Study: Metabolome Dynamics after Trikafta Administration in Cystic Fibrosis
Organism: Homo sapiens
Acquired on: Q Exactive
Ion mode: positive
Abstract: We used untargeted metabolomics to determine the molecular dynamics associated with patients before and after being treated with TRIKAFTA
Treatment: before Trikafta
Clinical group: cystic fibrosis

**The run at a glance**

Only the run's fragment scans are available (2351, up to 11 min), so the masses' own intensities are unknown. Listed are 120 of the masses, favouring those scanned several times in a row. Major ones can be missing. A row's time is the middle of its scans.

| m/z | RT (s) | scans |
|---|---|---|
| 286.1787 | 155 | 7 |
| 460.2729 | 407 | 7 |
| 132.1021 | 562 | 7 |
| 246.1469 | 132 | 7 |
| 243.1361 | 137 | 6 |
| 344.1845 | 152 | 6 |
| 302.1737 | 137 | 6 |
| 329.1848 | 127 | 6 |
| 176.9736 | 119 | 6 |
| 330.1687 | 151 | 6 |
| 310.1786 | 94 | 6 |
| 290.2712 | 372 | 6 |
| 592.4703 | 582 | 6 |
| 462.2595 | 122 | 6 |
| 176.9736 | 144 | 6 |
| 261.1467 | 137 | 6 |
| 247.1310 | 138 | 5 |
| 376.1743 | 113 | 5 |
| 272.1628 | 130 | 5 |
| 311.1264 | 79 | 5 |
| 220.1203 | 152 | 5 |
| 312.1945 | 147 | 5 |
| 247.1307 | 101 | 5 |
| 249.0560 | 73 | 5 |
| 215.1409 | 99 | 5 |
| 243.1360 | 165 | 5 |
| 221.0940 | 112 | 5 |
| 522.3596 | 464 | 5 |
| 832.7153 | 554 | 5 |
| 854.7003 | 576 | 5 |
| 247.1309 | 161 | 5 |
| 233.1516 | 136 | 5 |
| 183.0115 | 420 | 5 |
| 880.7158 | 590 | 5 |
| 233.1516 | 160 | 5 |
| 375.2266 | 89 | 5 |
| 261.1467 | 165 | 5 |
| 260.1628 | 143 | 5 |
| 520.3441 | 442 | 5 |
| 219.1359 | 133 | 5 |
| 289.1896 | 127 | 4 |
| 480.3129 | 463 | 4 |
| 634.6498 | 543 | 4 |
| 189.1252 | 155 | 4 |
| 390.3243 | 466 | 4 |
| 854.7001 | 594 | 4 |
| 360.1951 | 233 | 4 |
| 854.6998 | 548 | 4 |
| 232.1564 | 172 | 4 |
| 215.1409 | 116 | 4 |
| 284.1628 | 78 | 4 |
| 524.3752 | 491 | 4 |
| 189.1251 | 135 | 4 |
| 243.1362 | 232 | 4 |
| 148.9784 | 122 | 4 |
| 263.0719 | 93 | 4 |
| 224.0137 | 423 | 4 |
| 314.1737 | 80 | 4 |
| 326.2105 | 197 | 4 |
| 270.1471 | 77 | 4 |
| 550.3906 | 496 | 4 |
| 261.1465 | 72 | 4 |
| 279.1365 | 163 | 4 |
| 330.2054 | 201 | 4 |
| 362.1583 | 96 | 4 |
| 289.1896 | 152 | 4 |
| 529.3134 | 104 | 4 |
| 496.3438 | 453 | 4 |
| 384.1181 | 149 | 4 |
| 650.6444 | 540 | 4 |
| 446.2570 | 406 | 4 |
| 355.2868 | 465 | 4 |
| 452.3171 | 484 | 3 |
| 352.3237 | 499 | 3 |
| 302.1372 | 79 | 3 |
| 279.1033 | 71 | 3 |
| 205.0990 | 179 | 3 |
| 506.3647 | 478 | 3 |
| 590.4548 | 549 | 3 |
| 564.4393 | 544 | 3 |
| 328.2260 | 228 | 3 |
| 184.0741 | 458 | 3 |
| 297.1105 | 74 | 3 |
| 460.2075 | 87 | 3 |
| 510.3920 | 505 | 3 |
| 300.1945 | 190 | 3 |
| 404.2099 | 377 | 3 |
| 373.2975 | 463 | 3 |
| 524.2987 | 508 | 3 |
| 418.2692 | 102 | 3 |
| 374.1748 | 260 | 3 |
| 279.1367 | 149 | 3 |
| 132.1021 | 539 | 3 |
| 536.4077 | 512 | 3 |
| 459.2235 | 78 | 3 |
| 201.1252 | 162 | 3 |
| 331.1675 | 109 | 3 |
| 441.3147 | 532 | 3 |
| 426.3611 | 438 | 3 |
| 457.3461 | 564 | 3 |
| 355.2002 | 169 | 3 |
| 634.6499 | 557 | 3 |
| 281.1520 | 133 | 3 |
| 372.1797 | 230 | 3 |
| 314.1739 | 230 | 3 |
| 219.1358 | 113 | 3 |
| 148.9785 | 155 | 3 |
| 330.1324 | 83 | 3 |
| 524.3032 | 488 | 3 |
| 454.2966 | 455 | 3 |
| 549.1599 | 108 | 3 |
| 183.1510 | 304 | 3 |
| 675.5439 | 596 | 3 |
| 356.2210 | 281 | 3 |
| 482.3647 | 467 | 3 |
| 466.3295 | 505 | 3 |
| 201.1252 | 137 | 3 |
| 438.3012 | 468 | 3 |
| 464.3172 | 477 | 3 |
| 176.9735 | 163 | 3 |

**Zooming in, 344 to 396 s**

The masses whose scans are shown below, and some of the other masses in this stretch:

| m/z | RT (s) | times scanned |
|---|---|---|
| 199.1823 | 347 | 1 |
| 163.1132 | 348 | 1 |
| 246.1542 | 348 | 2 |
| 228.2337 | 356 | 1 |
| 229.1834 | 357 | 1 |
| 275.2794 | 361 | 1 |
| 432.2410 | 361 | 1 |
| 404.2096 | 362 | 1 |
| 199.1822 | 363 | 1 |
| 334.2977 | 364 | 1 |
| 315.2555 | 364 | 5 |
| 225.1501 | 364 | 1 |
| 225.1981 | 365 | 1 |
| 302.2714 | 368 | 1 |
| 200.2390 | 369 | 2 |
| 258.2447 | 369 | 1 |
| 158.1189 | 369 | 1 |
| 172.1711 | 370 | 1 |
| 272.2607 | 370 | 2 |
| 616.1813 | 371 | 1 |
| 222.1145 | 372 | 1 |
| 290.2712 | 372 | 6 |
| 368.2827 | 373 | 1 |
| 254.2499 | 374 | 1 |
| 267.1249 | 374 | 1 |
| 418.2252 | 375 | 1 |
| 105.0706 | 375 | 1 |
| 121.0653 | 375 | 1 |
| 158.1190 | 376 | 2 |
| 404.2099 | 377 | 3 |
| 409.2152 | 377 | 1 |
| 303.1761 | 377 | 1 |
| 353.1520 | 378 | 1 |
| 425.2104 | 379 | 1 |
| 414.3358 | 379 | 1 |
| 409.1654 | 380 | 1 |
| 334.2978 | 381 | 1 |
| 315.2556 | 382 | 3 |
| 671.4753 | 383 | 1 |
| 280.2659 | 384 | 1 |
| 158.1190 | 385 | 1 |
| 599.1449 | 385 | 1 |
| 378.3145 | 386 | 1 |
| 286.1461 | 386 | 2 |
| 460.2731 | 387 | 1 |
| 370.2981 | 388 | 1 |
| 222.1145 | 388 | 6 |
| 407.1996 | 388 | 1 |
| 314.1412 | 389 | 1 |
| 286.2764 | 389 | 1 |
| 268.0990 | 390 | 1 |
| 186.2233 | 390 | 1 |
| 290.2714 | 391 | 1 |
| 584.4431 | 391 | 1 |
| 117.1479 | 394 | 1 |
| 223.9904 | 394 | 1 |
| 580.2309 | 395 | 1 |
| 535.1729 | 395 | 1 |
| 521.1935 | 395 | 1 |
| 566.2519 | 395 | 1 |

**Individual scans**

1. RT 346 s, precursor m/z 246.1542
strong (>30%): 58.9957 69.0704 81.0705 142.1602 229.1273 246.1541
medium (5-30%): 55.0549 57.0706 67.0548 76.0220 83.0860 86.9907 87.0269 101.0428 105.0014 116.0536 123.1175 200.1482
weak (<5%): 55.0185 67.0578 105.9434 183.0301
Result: [M+H]+ of C12H23NO2S, probably 2-octyl-1,3-thiazolidine-4-carboxylic acid, CCCCCCCCC1NC(C(=O)O)CS1. Likely class: Carboxylic acids and derivatives.
Peak formulas, by exact mass: m/z 246.1541 precursor; m/z 229.1273 C12H21O2S+; m/z 200.1482 C11H22NS+; m/z 142.1602 C9H20N+; m/z 123.1175 C9H15+; m/z 116.0536 C5H10NS+; m/z 105.0014 C3H5O2S+; m/z 101.0428 C5H9S+; m/z 87.0269 C4H7S+; m/z 86.9907 C3H3OS+; m/z 83.0860 C6H11+; m/z 81.0705 C6H9+; m/z 76.0220 C2H6NS+; m/z 69.0704 C5H9+; m/z 67.0548 C5H7+; m/z 58.9957 C2H3S+; m/z 57.0706 C4H9+; m/z 55.0549 C4H7+; m/z 55.0185 C3H3O+
Possible structures for C12H23NO2S [M+H]+ (probability): 2-octyl-1,3-thiazolidine-4-carboxylic acid, CCCCCCCCC1NC(C(=O)O)CS1, p=70%; not listed, p=30%

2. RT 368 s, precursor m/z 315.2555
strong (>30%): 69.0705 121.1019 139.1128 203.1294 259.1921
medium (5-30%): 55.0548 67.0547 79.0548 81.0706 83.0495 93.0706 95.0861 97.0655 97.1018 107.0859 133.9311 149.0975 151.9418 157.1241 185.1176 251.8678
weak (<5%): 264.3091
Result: Putatively Dibutyl sebacate (C18H34O4, [M+H]+): CCCCOC(=O)CCCCCCCCC(=O)OCCCC.
Peak formulas, by exact mass: m/z 259.1921 C14H27O4+; m/z 203.1294 C10H19O4+; m/z 157.1241 C9H17O2+; m/z 149.0975 C10H13O+; m/z 139.1128 C9H15O+; m/z 121.1019 C9H13+; m/z 107.0859 C8H11+; m/z 97.1018 C7H13+; m/z 97.0655 C6H9O+; m/z 95.0861 C7H11+; m/z 93.0706 C7H9+; m/z 83.0495 C5H7O+; m/z 81.0706 C6H9+; m/z 79.0548 C6H7+; m/z 69.0705 C5H9+; m/z 67.0547 C5H7+; m/z 55.0548 C4H7+

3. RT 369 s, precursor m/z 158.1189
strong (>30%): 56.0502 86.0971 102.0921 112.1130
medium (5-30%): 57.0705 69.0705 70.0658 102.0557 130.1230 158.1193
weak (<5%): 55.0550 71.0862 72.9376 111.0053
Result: Ion C8H16NO2+, likely [M+H]+ of C8H15NO2; structure open.
Peak formulas, by exact mass: m/z 158.1193 precursor; m/z 130.1230 C7H16NO+; m/z 112.1130 C7H14N+; m/z 102.0921 C5H12NO+; m/z 102.0557 C4H8NO2+; m/z 86.0971 C5H12N+; m/z 70.0658 C4H8N+; m/z 69.0705 C5H9+; m/z 57.0705 C4H9+; m/z 56.0502 C3H6N+

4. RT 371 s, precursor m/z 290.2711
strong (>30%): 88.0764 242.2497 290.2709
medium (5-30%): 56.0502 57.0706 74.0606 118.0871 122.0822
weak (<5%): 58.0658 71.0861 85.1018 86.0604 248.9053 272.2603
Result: Ion formula C16H36NO3+; adduct and structure open.
Peak formulas, by exact mass: m/z 290.2709 precursor; m/z 272.2603 C16H34NO2+; m/z 242.2497 C15H32NO+; m/z 122.0822 C4H12NO3+; m/z 118.0871 C5H12NO2+; m/z 88.0764 C4H10NO+; m/z 85.1018 C6H13+; m/z 74.0606 C3H8NO+; m/z 71.0861 C5H11+; m/z 58.0658 C3H8N+; m/z 57.0706 C4H9+; m/z 56.0502 C3H6N+

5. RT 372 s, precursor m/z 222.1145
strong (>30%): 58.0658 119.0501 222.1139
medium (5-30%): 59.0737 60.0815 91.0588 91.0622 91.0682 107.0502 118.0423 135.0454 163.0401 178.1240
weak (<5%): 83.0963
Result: Ion formula C12H16NO3+; adduct and structure open.
Peak formulas, by exact mass: m/z 222.1139 precursor; m/z 178.1240 C11H16NO+; m/z 163.0401 C9H7O3+; m/z 135.0454 C8H7O2+; m/z 119.0501 C8H7O+; m/z 118.0423 C8H6O+•; m/z 107.0502 C7H7O+; m/z 60.0815 C3H10N+; m/z 58.0658 C3H8N+

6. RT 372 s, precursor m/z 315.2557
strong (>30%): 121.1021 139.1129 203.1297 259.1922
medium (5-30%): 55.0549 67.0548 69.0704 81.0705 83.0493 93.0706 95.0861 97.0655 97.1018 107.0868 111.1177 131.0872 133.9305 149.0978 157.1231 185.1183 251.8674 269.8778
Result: Dibutyl sebacate, C18H34O4, [M+H]+, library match (level 2). SMILES CCCCOC(=O)CCCCCCCCC(=O)OCCCC.
Peak formulas, by exact mass: m/z 259.1922 C14H27O4+; m/z 203.1297 C10H19O4+; m/z 185.1183 C10H17O3+; m/z 157.1231 C9H17O2+; m/z 149.0978 C10H13O+; m/z 139.1129 C9H15O+; m/z 131.0872 C10H11+; m/z 121.1021 C9H13+; m/z 111.1177 C8H15+; m/z 107.0868 C8H11+; m/z 97.1018 C7H13+; m/z 97.0655 C6H9O+; m/z 95.0861 C7H11+; m/z 93.0706 C7H9+; m/z 83.0493 C5H7O+; m/z 81.0705 C6H9+; m/z 69.0704 C5H9+; m/z 67.0548 C5H7+; m/z 55.0549 C4H7+

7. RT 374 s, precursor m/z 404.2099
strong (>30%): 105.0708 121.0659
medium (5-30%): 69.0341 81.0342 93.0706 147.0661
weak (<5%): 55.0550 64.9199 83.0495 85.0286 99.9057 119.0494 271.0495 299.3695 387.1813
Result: Ion C22H30NO6+, likely [M+NH4]+ of C22H26O6; structure open.
Peak formulas, by exact mass: m/z 147.0661 C6H11O4+; m/z 121.0659 C8H9O+; m/z 105.0708 C8H9+; m/z 93.0706 C7H9+; m/z 83.0495 C5H7O+; m/z 81.0342 C5H5O+; m/z 69.0341 C4H5O+
Possible structures for C22H26O6 [M+NH4]+ (probability): Cc1ccc(C2OC3COC(c4ccc(C)cc4)OC3C(C(O)CO)O2)cc1, p=47%; Cc1ccc(C2OCC(C(O)C(O)C3COC(c4ccc(C)cc4)O3)O2)cc1, p=9%; Cc1ccccc1C1OC2COC(c3ccccc3C)OC2C(C(O)CO)O1, p=4%; Cc1ccc(C2OCC(C3OC(c4ccc(C)cc4)OC3C(O)CO)O2)cc1, p=3%; not listed, p=37%

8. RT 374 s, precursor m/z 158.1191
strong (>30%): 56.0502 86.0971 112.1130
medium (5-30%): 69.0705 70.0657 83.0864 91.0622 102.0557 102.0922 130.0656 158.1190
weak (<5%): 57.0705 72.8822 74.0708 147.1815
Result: Ion C8H16NO2+, likely [M+H]+ of C8H15NO2; structure open.
Peak formulas, by exact mass: m/z 158.1190 precursor; m/z 112.1130 C7H14N+; m/z 102.0922 C5H12NO+; m/z 102.0557 C4H8NO2+; m/z 86.0971 C5H12N+; m/z 83.0864 C6H11+; m/z 70.0657 C4H8N+; m/z 69.0705 C5H9+; m/z 57.0705 C4H9+; m/z 56.0502 C3H6N+
Possible structures for C8H15NO2 [M+H]+ (probability): 2-(ethenylamino)-4-methylpentanoic acid, C=CNC(CC(C)C)C(=O)O, p=13%; 2-methyl-4-(2-methylpropyl)-1,3-oxazolidin-5-one, CC(C)CC1NC(C)OC1=O, p=4%; not listed, p=83%

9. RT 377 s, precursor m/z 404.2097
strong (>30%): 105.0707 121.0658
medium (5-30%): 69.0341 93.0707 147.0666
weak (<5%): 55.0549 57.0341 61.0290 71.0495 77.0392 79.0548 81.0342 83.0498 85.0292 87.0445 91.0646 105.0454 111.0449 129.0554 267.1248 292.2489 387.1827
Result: Ion C22H30NO6+, likely [M+NH4]+ of C22H26O6; structure open.
Peak formulas, by exact mass: m/z 147.0666 C6H11O4+; m/z 129.0554 C6H9O3+; m/z 121.0658 C8H9O+; m/z 105.0707 C8H9+; m/z 93.0707 C7H9+; m/z 83.0498 C5H7O+; m/z 69.0341 C4H5O+
Possible structures for C22H26O6 [M+NH4]+ (probability): Cc1ccc(C2OC3COC(c4ccc(C)cc4)OC3C(C(O)CO)O2)cc1, p=47%; Cc1ccc(C2OCC(C(O)C(O)C3COC(c4ccc(C)cc4)O3)O2)cc1, p=9%; Cc1ccccc1C1OC2COC(c3ccccc3C)OC2C(C(O)CO)O1, p=4%; Cc1ccc(C2OCC(C3OC(c4ccc(C)cc4)OC3C(O)CO)O2)cc1, p=3%; not listed, p=37%

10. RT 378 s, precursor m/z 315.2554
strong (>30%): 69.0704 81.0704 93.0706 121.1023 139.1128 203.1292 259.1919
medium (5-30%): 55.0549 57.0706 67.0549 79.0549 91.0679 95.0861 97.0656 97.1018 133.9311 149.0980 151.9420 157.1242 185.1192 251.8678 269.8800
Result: Dibutyl sebacate, C18H34O4, [M+H]+, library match (level 2). SMILES CCCCOC(=O)CCCCCCCCC(=O)OCCCC.
Peak formulas, by exact mass: m/z 259.1919 C14H27O4+; m/z 203.1292 C10H19O4+; m/z 185.1192 C10H17O3+; m/z 157.1242 C9H17O2+; m/z 149.0980 C10H13O+; m/z 139.1128 C9H15O+; m/z 121.1023 C9H13+; m/z 97.1018 C7H13+; m/z 97.0656 C6H9O+; m/z 95.0861 C7H11+; m/z 93.0706 C7H9+; m/z 81.0704 C6H9+; m/z 79.0549 C6H7+; m/z 69.0704 C5H9+; m/z 67.0549 C5H7+; m/z 57.0706 C4H9+; m/z 55.0549 C4H7+

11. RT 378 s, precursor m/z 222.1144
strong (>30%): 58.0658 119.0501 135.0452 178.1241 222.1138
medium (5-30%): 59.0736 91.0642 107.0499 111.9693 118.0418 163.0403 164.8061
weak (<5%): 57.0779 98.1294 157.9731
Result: Ion formula C12H16NO3+; adduct and structure open.
Peak formulas, by exact mass: m/z 222.1138 precursor; m/z 178.1241 C11H16NO+; m/z 163.0403 C9H7O3+; m/z 135.0452 C8H7O2+; m/z 119.0501 C8H7O+; m/z 118.0418 C8H6O+•; m/z 107.0499 C7H7O+; m/z 58.0658 C3H8N+

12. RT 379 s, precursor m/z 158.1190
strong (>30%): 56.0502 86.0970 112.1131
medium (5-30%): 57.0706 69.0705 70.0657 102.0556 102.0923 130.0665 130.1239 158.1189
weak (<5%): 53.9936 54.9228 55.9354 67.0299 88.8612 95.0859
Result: Ion C8H16NO2+, likely [M+H]+ of C8H15NO2; structure open.
Peak formulas, by exact mass: m/z 158.1189 precursor; m/z 130.1239 C7H16NO+; m/z 112.1131 C7H14N+; m/z 102.0923 C5H12NO+; m/z 102.0556 C4H8NO2+; m/z 95.0859 C7H11+; m/z 86.0970 C5H12N+; m/z 70.0657 C4H8N+; m/z 69.0705 C5H9+; m/z 57.0706 C4H9+; m/z 56.0502 C3H6N+
Possible structures for C8H15NO2 [M+H]+ (probability): 2-(ethenylamino)-4-methylpentanoic acid, C=CNC(CC(C)C)C(=O)O, p=13%; 2-methyl-4-(2-methylpropyl)-1,3-oxazolidin-5-one, CC(C)CC1NC(C)OC1=O, p=4%; not listed, p=83%

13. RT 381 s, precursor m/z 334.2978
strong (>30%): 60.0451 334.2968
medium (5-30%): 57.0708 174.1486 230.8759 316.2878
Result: Ion formula C18H40NO4+; adduct and structure open.
Peak formulas, by exact mass: m/z 334.2968 precursor; m/z 316.2878 C18H38NO3+; m/z 60.0451 C2H6NO+; m/z 57.0708 C4H9+
Possible structures for C18H39NO4 [M+H]+ (probability): 2-(hydroxyamino)octadecane-1,3,4-triol, CCCCCCCCCCCCCCC(O)C(O)C(CO)NO, p=24%; not listed, p=76%

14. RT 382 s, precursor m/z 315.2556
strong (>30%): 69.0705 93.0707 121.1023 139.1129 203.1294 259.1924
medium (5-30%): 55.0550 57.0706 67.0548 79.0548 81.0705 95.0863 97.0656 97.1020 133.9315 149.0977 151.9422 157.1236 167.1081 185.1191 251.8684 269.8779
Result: C18H34O4, seen as [M+H]+. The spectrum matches Dibutyl sebacate, CCCCOC(=O)CCCCCCCCC(=O)OCCCC (MSI level 2). Stereochemistry is not determined.
Peak formulas, by exact mass: m/z 259.1924 C14H27O4+; m/z 203.1294 C10H19O4+; m/z 185.1191 C10H17O3+; m/z 167.1081 C10H15O2+; m/z 157.1236 C9H17O2+; m/z 149.0977 C10H13O+; m/z 139.1129 C9H15O+; m/z 121.1023 C9H13+; m/z 97.1020 C7H13+; m/z 97.0656 C6H9O+; m/z 95.0863 C7H11+; m/z 93.0707 C7H9+; m/z 81.0705 C6H9+; m/z 79.0548 C6H7+; m/z 69.0705 C5H9+; m/z 67.0548 C5H7+; m/z 57.0706 C4H9+; m/z 55.0550 C4H7+

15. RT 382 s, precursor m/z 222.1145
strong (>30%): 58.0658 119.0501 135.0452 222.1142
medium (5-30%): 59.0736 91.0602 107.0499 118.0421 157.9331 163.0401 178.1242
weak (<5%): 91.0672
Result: Ion formula C12H16NO3+; adduct and structure open.
Peak formulas, by exact mass: m/z 222.1142 precursor; m/z 178.1242 C11H16NO+; m/z 163.0401 C9H7O3+; m/z 135.0452 C8H7O2+; m/z 119.0501 C8H7O+; m/z 118.0421 C8H6O+•; m/z 107.0499 C7H7O+; m/z 58.0658 C3H8N+

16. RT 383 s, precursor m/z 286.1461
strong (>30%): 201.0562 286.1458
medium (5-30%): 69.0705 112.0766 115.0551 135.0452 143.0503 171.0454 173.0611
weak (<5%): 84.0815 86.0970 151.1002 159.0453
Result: Piperine, C17H19NO3, [M+H]+, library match (level 2). SMILES C1CCCCN1C(=O)C=CC=Cc1ccc2c(c1)OCO2.
Peak formulas, by exact mass: m/z 286.1458 precursor; m/z 201.0562 C12H9O3+; m/z 173.0611 C11H9O2+; m/z 171.0454 C11H7O2+; m/z 159.0453 C10H7O2+; m/z 143.0503 C10H7O+; m/z 135.0452 C8H7O2+; m/z 115.0551 C9H7+; m/z 112.0766 C6H10NO+; m/z 86.0970 C5H12N+; m/z 84.0815 C5H10N+ tetrahydropyridinium (piperidine type); m/z 69.0705 C5H9+

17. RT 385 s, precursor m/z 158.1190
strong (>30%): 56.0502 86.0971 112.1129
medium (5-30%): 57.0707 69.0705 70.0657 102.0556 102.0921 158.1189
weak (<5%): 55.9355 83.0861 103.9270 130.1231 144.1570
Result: Ion C8H16NO2+, likely [M+H]+ of C8H15NO2; structure open.
Peak formulas, by exact mass: m/z 158.1189 precursor; m/z 130.1231 C7H16NO+; m/z 112.1129 C7H14N+; m/z 102.0921 C5H12NO+; m/z 102.0556 C4H8NO2+; m/z 86.0971 C5H12N+; m/z 70.0657 C4H8N+; m/z 69.0705 C5H9+; m/z 57.0707 C4H9+; m/z 56.0502 C3H6N+
Possible structures for C8H15NO2 [M+H]+ (probability): 2-(ethenylamino)-4-methylpentanoic acid, C=CNC(CC(C)C)C(=O)O, p=13%; 2-methyl-4-(2-methylpropyl)-1,3-oxazolidin-5-one, CC(C)CC1NC(C)OC1=O, p=4%; not listed, p=83%

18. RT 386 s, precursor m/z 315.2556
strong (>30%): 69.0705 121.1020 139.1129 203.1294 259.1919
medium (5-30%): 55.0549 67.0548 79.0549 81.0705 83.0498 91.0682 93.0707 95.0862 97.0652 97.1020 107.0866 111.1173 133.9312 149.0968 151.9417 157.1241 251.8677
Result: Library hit: Dibutyl sebacate; C18H34O4; [M+H]+; CCCCOC(=O)CCCCCCCCC(=O)OCCCC.
Peak formulas, by exact mass: m/z 259.1919 C14H27O4+; m/z 203.1294 C10H19O4+; m/z 157.1241 C9H17O2+; m/z 149.0968 C10H13O+; m/z 139.1129 C9H15O+; m/z 121.1020 C9H13+; m/z 111.1173 C8H15+; m/z 107.0866 C8H11+; m/z 97.1020 C7H13+; m/z 97.0652 C6H9O+; m/z 95.0862 C7H11+; m/z 93.0707 C7H9+; m/z 83.0498 C5H7O+; m/z 81.0705 C6H9+; m/z 79.0549 C6H7+; m/z 69.0705 C5H9+; m/z 67.0548 C5H7+; m/z 55.0549 C4H7+

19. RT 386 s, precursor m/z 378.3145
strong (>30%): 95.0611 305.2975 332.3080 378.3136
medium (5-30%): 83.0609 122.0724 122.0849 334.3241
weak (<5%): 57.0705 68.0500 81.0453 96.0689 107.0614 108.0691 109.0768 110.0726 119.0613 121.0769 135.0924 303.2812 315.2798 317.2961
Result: Mass differences fit CO2 to 334.3241, CH2O2 to 332.3080. Tentative formulas, best first: C22H40N3O2+, score 0.86. If right, neutral C22H39N3O2, [M+H]+. Assuming C22H40N3O2+: fragment formulas: 334.3241 C21H40N3+, 332.3080 C21H38N3+, 305.2975 C20H37N2+, 303.2812 C20H35N2+, 135.0924 C8H11N2+, 122.0724 C6H8N3+, 121.0769 C7H9N2+, 109.0768 C6H9N2+, 107.0614 C6H7N2+, 95.0611 C5H7N2+, 83.0609 C4H7N2+, 81.0453 C4H5N2+, 68.0500 C4H6N+, 57.0705 C4H9+.

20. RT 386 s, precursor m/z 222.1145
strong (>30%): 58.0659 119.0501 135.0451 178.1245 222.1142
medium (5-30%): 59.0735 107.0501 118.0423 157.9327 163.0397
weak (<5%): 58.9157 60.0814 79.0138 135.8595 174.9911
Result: Ion formula C12H16NO3+; adduct and structure open.
Peak formulas, by exact mass: m/z 222.1142 precursor; m/z 178.1245 C11H16NO+; m/z 163.0397 C9H7O3+; m/z 135.0451 C8H7O2+; m/z 119.0501 C8H7O+; m/z 118.0423 C8H6O+•; m/z 107.0501 C7H7O+; m/z 60.0814 C3H10N+; m/z 58.0659 C3H8N+

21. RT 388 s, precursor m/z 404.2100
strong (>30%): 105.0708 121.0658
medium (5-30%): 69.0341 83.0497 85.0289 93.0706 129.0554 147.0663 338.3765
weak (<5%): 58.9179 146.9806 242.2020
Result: Ion C22H30NO6+, likely [M+NH4]+ of C22H26O6; structure open.
Peak formulas, by exact mass: m/z 147.0663 C6H11O4+; m/z 129.0554 C6H9O3+; m/z 121.0658 C8H9O+; m/z 105.0708 C8H9+; m/z 93.0706 C7H9+; m/z 85.0289 C4H5O2+; m/z 83.0497 C5H7O+; m/z 69.0341 C4H5O+
Possible structures for C22H26O6 [M+NH4]+ (probability): Cc1ccc(C2OC3COC(c4ccc(C)cc4)OC3C(C(O)CO)O2)cc1, p=47%; Cc1ccc(C2OCC(C(O)C(O)C3COC(c4ccc(C)cc4)O3)O2)cc1, p=9%; Cc1ccccc1C1OC2COC(c3ccccc3C)OC2C(C(O)CO)O1, p=4%; Cc1ccc(C2OCC(C3OC(c4ccc(C)cc4)OC3C(O)CO)O2)cc1, p=3%; not listed, p=37%

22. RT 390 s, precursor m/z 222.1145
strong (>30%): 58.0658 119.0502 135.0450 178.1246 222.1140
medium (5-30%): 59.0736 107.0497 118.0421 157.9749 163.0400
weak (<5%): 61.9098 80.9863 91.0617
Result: Ion formula C12H16NO3+; adduct and structure open.
Peak formulas, by exact mass: m/z 222.1140 precursor; m/z 178.1246 C11H16NO+; m/z 163.0400 C9H7O3+; m/z 135.0450 C8H7O2+; m/z 119.0502 C8H7O+; m/z 118.0421 C8H6O+•; m/z 107.0497 C7H7O+; m/z 58.0658 C3H8N+

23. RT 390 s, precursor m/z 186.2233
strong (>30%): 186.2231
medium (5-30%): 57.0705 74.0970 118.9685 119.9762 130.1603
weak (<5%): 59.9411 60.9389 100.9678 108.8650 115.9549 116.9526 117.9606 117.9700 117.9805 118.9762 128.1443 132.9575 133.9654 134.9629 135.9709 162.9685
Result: Ion formula C12H28N+; adduct and structure open.
Peak formulas, by exact mass: m/z 186.2231 precursor; m/z 130.1603 C8H20N+; m/z 128.1443 C8H18N+; m/z 74.0970 C4H12N+; m/z 57.0705 C4H9+

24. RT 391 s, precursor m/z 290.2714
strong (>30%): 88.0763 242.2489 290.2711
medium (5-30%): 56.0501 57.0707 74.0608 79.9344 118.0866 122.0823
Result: Ion formula C16H36NO3+; adduct and structure open.
Peak formulas, by exact mass: m/z 290.2711 precursor; m/z 242.2489 C15H32NO+; m/z 122.0823 C4H12NO3+; m/z 118.0866 C5H12NO2+; m/z 88.0763 C4H10NO+; m/z 74.0608 C3H8NO+; m/z 57.0707 C4H9+; m/z 56.0501 C3H6N+

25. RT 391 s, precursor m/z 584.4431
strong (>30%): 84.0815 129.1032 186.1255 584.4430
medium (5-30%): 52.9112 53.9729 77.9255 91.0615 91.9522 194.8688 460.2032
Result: Ion C30H58N5O6+, likely [M+H]+ of C30H57N5O6; structure open.
Peak formulas, by exact mass: m/z 584.4430 precursor; m/z 186.1255 C8H16N3O2+; m/z 129.1032 C6H13N2O+; m/z 84.0815 C5H10N+

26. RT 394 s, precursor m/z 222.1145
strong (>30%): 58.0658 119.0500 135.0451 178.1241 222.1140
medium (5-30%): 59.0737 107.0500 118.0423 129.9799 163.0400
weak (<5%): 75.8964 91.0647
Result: Ion formula C12H16NO3+; adduct and structure open.
Peak formulas, by exact mass: m/z 222.1140 precursor; m/z 178.1241 C11H16NO+; m/z 163.0400 C9H7O3+; m/z 135.0451 C8H7O2+; m/z 119.0500 C8H7O+; m/z 118.0423 C8H6O+•; m/z 107.0500 C7H7O+; m/z 58.0658 C3H8N+

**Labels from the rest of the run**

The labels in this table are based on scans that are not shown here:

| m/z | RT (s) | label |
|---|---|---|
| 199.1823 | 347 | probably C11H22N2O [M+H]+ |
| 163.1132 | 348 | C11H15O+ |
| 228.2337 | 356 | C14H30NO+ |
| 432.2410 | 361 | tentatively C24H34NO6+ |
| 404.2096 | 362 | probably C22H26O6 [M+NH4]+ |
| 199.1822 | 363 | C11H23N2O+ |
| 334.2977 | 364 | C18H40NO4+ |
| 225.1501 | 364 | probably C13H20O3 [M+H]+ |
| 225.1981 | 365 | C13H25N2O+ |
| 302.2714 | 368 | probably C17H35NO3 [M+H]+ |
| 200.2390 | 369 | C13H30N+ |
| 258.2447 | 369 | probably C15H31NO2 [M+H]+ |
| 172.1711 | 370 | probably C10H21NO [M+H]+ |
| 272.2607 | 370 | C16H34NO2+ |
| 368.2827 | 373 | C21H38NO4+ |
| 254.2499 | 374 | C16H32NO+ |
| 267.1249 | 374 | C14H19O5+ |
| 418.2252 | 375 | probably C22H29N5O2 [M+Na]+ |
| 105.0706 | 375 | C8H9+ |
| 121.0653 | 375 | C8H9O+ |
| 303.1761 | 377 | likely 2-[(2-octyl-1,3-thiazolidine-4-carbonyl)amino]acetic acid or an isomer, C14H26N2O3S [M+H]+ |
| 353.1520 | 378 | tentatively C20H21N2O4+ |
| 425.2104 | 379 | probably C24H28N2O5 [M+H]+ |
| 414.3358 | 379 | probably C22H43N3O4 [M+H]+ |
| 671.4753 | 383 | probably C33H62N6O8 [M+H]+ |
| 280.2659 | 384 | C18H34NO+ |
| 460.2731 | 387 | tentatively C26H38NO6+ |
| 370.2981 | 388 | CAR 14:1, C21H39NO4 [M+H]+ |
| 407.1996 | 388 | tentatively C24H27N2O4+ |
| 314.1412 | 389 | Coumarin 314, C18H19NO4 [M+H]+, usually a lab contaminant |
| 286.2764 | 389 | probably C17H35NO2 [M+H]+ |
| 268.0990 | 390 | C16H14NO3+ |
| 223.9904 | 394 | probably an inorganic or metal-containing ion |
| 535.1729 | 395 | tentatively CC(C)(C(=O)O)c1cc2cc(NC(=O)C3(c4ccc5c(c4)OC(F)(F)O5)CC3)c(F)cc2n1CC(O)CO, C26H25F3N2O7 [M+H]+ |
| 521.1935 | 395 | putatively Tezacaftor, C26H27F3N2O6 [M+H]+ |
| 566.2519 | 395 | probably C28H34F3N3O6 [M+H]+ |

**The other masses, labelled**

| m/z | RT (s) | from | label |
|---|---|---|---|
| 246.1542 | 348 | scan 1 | likely 2-octyl-1,3-thiazolidine-4-carboxylic acid, C12H23NO2S [M+H]+ |
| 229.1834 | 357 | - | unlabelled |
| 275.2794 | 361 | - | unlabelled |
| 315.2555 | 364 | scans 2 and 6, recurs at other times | putatively Dibutyl sebacate, C18H34O4 [M+H]+, usually a lab contaminant (perhaps background, or a peak's tail) |
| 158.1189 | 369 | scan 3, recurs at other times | probably C8H15NO2 [M+H]+ (perhaps background, or a peak's tail) |
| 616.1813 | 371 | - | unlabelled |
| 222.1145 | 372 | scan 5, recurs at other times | C12H16NO3+ (perhaps background, or a peak's tail) |
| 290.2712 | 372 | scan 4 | C16H36NO3+ |
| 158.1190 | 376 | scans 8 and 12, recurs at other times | probably C8H15NO2 [M+H]+ (perhaps background, or a peak's tail) |
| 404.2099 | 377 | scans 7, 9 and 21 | probably C22H26O6 [M+NH4]+ |
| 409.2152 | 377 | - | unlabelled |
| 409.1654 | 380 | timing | probably [M+Na]+ of the molecule that gives 404.2099 (C22H26O6) |
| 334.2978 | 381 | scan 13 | C18H40NO4+ |
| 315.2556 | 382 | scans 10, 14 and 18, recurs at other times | putatively Dibutyl sebacate, C18H34O4 [M+H]+, usually a lab contaminant (perhaps background, or a peak's tail) |
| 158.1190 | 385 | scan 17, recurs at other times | probably C8H15NO2 [M+H]+ (perhaps background, or a peak's tail) |
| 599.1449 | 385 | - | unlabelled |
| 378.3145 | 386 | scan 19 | unlabelled |
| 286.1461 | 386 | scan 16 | putatively Piperine, C17H19NO3 [M+H]+ |
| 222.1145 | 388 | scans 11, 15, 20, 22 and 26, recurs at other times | C12H16NO3+ (perhaps background, or a peak's tail) |
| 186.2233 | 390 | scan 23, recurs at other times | C12H28N+ (perhaps background, or a peak's tail) |
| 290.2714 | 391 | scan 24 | C16H36NO3+ |
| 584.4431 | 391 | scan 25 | probably C30H57N5O6 [M+H]+ |
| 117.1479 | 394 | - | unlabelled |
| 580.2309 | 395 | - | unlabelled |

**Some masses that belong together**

- At 377 s, 2 masses probably come from one molecule, C22H26O6: 404.2099 [M+NH4]+ and 409.1654 [M+Na]+.